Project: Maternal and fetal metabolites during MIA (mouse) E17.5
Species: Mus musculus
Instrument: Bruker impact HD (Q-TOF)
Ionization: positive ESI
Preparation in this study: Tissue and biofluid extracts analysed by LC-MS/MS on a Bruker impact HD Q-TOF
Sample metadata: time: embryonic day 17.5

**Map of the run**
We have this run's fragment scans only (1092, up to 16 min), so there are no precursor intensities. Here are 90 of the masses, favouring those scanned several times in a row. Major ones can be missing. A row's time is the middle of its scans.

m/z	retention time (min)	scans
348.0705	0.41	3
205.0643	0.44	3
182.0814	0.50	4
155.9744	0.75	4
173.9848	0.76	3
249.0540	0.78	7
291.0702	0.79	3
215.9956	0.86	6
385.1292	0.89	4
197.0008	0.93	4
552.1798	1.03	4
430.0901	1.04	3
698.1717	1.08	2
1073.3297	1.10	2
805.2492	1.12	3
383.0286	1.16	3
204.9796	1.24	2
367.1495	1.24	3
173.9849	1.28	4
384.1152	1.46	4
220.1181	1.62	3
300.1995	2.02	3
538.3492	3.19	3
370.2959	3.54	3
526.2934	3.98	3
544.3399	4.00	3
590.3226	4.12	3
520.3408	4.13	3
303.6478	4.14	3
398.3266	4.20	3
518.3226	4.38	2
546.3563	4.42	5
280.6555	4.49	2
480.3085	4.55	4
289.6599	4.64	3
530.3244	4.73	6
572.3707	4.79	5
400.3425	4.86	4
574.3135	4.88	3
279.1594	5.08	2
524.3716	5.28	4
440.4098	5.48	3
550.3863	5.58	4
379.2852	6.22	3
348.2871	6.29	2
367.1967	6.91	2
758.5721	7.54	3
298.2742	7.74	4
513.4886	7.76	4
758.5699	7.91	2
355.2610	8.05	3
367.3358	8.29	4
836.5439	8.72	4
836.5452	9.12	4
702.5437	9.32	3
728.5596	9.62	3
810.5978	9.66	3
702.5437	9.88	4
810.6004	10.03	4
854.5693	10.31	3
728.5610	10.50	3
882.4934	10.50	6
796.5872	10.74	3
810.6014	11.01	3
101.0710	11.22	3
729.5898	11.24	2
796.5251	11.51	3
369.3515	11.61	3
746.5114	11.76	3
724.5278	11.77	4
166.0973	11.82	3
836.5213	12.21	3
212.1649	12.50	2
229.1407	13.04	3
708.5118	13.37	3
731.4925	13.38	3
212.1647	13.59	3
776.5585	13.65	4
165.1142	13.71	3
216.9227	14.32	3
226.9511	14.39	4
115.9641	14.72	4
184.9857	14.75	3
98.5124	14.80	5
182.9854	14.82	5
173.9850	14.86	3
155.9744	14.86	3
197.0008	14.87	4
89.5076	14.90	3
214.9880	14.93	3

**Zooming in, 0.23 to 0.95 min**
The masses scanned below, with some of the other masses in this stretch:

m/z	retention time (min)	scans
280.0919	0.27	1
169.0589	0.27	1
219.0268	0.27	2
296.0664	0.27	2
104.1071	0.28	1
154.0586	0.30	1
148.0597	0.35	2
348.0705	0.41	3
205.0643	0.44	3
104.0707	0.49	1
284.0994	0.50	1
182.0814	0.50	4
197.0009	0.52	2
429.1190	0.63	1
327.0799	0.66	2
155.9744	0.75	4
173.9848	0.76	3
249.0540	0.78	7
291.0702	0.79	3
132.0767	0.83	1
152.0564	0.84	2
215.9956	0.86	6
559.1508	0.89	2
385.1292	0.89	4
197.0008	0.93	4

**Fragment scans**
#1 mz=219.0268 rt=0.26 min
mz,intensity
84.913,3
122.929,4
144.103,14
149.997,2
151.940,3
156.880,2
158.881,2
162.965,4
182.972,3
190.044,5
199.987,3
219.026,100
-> Reads as inorganic or metal-containing ion.

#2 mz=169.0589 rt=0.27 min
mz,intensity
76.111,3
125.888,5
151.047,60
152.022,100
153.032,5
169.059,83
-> Ion formula probably C5H10N2NaO3+. This ion alone may not settle the call.

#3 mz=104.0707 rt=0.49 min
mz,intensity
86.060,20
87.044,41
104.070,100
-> Likely gamma-Aminobutyric acid, NCCCC(=O)O (C4H9NO2, [M+H]+).
Possible structures for C4H9NO2 [M+H]+ (probability): gamma-Aminobutyric acid, NCCCC(=O)O 0.73; other 0.27
Peak assignments: 86.060 = C4H8NO+ loss of H2O; 87.044 = C4H7O2+ loss of NH3; 104.070 = precursor

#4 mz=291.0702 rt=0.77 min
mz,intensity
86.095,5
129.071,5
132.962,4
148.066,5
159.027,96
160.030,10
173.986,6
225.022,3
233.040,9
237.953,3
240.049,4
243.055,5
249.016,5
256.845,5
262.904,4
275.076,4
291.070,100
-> Likely Inosine, O=c1nc[nH]c2c1ncn2C1OC(CO)C(O)C1O (C10H12N4O5, [M+Na]+). Class: Purine nucleosides. This ion alone may not settle the call.
Peak assignments: 159.027 = C5H4N4NaO+; 291.070 = precursor

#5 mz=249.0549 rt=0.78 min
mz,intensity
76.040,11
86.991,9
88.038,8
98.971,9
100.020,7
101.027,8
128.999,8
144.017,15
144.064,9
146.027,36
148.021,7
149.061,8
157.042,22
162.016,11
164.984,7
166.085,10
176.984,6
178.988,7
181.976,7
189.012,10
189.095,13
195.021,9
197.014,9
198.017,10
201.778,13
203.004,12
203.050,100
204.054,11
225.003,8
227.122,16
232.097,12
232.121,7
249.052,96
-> Precursor loses CH2O2 to 203.050. Fragments with one fitting formula: 76.040 C2H6NO2+.

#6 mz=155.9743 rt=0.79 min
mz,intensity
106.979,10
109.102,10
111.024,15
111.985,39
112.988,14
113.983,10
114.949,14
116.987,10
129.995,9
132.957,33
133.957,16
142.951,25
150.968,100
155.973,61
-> Reads as inorganic or metal-containing ion.

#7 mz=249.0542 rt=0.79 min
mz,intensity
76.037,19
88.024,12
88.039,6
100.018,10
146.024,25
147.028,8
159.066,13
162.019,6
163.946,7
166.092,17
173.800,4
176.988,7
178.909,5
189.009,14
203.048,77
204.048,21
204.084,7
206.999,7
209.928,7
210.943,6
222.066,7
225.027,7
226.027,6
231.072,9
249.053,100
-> Ion C8H13N2O5S+, likely [M+H]+ of C8H12N2O5S; structure open. This scan alone may not settle the call.
Possible structures for C8H12N2O5S [M+H]+ (probability): O=C(O)CNC(=O)C1CSCC(C(=O)O)N1 (in silico) 0.10; other 0.90
Peak assignments: 88.039 = C3H6NO2+; 189.009 = C6H7NO4S+•; 203.048 = C7H11N2O3S+ loss of CH2O2; 249.053 = precursor

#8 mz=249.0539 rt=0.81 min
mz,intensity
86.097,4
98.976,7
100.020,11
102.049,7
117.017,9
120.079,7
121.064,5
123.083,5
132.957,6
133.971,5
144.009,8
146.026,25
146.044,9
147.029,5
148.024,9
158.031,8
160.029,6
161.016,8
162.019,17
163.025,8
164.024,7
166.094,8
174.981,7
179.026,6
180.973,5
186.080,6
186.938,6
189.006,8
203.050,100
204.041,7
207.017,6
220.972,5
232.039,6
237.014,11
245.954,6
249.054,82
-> The ion is C8H13N2O5S+. This scan alone may not settle the call.

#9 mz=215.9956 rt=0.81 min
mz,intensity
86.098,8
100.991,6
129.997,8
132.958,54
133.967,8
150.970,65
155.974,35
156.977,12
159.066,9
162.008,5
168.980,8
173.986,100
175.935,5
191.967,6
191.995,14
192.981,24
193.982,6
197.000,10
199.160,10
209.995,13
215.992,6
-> Reads as inorganic or metal-containing ion.

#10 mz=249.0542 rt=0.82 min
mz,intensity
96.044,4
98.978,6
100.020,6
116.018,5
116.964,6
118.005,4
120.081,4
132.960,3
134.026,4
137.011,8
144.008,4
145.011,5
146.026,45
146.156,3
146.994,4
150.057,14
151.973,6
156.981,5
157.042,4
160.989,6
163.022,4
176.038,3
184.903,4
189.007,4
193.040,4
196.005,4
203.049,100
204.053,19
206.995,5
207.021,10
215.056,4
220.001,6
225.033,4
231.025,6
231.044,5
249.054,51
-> Ion formula probably C8H13N2O5S+.
Peak assignments: 96.044 = C5H6NO+; 116.964 = C3HO3S+; 120.081 = C8H10N+; 146.026 = C5H8NO2S+; 203.049 = C7H11N2O3S+ loss of CH2O2; 231.044 = C8H11N2O4S+ loss of H2O; 249.054 = precursor

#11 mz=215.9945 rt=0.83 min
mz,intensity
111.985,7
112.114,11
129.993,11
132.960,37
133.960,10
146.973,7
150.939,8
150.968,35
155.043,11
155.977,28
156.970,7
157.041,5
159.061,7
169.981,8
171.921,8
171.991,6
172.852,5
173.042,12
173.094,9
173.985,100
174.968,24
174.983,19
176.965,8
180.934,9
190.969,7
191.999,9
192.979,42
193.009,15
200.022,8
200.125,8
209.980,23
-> Reads as inorganic or metal-containing ion.

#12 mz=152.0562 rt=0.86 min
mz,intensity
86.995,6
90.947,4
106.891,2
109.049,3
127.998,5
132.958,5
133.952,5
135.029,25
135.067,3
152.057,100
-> The ion is C5H6N5O+. This scan alone may not settle the call.

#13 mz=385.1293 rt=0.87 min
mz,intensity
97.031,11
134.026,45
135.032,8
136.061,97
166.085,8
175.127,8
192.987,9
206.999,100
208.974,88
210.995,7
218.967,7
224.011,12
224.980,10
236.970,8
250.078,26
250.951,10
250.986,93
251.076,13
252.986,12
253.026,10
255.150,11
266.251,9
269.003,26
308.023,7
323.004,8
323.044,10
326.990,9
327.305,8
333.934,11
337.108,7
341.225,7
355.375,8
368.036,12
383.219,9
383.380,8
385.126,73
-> [M+H]+ of C14H20N6O5S; best candidate, uncertain: S-adenosylhomocysteine, Nc1ncnc2c1ncn2C1OC(CSCCC(N)C(=O)O)C(O)C1O.

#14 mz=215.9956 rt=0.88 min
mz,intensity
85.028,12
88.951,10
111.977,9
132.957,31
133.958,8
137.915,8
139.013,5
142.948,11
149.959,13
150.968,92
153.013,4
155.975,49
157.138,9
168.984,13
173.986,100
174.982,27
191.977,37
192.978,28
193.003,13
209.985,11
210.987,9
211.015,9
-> Reads as inorganic or metal-containing ion.

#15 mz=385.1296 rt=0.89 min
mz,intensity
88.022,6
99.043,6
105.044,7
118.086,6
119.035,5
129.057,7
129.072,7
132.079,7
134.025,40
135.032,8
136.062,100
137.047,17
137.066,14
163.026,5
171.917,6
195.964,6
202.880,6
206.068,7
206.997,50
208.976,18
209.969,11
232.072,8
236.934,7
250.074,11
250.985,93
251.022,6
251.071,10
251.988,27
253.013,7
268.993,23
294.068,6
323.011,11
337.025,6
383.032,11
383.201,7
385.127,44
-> [M+H]+ of C14H20N6O5S; best candidate, uncertain: S-adenosylhomocysteine, Nc1ncnc2c1ncn2C1OC(CSCCC(N)C(=O)O)C(O)C1O. Class: 5'-deoxyribonucleosides.
Possible structures for C14H20N6O5S [M+H]+ (probability): S-adenosylhomocysteine, Nc1ncnc2c1ncn2C1OC(CSCCC(N)C(=O)O)C(O)C1O 0.56; Nc1ncnc2c1ncn2C1OC(CSCCC(N)OC=O)C(O)C1O 0.04; other 0.40
Peak assignments: 88.022 = C3H6NS+; 99.043 = C5H7O2+; 105.044 = C6H5N2+; 118.086 = C5H12NO2+; 129.072 = C7H13S+; 136.062 = C5H6N5+; 137.047 = C7H7NO2+•; 232.072 = C11H10N3O3+; 250.074 = C9H16NO5S+; 251.022 = C9H7N4O3S+; 251.071 = C9H11N6OS+; 253.013 = C7H5N6O3S+; 385.127 = precursor

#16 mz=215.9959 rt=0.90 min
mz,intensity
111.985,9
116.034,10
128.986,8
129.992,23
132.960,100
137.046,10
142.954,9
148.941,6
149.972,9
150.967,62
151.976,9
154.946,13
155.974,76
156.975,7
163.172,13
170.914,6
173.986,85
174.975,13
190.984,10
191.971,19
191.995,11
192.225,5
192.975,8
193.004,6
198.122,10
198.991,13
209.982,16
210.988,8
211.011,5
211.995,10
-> Reads as inorganic or metal-containing ion.

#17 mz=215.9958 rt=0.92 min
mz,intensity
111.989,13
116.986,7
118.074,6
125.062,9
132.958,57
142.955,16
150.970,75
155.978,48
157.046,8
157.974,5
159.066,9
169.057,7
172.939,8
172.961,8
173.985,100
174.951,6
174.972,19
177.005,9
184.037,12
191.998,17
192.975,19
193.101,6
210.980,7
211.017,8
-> Reads as inorganic or metal-containing ion.

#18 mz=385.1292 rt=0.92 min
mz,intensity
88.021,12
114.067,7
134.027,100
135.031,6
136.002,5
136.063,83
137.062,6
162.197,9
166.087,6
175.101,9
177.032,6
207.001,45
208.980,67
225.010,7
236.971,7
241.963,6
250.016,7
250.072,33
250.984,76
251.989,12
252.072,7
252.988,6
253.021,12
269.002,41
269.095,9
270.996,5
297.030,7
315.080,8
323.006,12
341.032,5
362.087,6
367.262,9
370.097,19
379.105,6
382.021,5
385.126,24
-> [M+H]+ of C14H20N6O5S; best candidate, uncertain: S-adenosylhomocysteine, Nc1ncnc2c1ncn2C1OC(CSCCC(N)C(=O)O)C(O)C1O. Class: 5'-deoxyribonucleosides.
Possible structures for C14H20N6O5S [M+H]+ (probability): S-adenosylhomocysteine, Nc1ncnc2c1ncn2C1OC(CSCCC(N)C(=O)O)C(O)C1O 0.56; other 0.44
Peak assignments: 88.021 = C3H6NS+; 114.067 = C4H8N3O+; 134.027 = C4H8NO2S+; 136.063 = C7H8N2O+•; 137.062 = C5H13O2S+; 166.087 = C9H12NO2+; 175.101 = C6H15N4S+; 177.032 = C5H9N2O3S+; 250.016 = C11H8NO4S+; 250.072 = C13H8N5O+; 252.072 = C9H10N5O4+; 269.095 = C12H17N2O3S+; 385.126 = precursor

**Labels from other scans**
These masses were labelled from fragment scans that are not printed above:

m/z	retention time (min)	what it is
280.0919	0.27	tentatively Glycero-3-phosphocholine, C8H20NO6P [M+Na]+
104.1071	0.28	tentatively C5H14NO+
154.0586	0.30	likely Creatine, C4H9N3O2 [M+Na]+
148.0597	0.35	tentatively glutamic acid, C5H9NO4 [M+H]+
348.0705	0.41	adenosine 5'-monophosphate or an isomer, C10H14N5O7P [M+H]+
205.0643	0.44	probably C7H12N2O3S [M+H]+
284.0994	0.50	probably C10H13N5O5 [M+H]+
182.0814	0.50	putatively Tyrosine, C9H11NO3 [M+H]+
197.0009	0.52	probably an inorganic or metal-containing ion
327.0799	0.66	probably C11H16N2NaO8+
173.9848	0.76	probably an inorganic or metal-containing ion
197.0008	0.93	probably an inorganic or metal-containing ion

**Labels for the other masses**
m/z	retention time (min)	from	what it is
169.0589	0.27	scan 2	tentatively C5H10N2NaO3+
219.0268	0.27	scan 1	probably an inorganic or metal-containing ion
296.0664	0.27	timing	probably [M+K]+ of the molecule that gives 280.0919 (tentatively Glycero-3-phosphocholine)
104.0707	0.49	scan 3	likely gamma-Aminobutyric acid, C4H9NO2 [M+H]+
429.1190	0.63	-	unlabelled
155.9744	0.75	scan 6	probably an inorganic or metal-containing ion
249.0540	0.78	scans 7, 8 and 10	probably C8H12N2O5S [M+H]+
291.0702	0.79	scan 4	likely Inosine, C10H12N4O5 [M+Na]+
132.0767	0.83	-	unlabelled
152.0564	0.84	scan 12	probably C5H6N5O+
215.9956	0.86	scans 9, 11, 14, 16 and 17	probably an inorganic or metal-containing ion
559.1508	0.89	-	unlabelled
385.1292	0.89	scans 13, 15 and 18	tentatively S-adenosylhomocysteine, C14H20N6O5S [M+H]+

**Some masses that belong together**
- At 0.27 min, 2 masses probably come from one molecule, tentatively Glycero-3-phosphocholine (C8H20NO6P): 280.0919 [M+Na]+ and 296.0664 [M+K]+.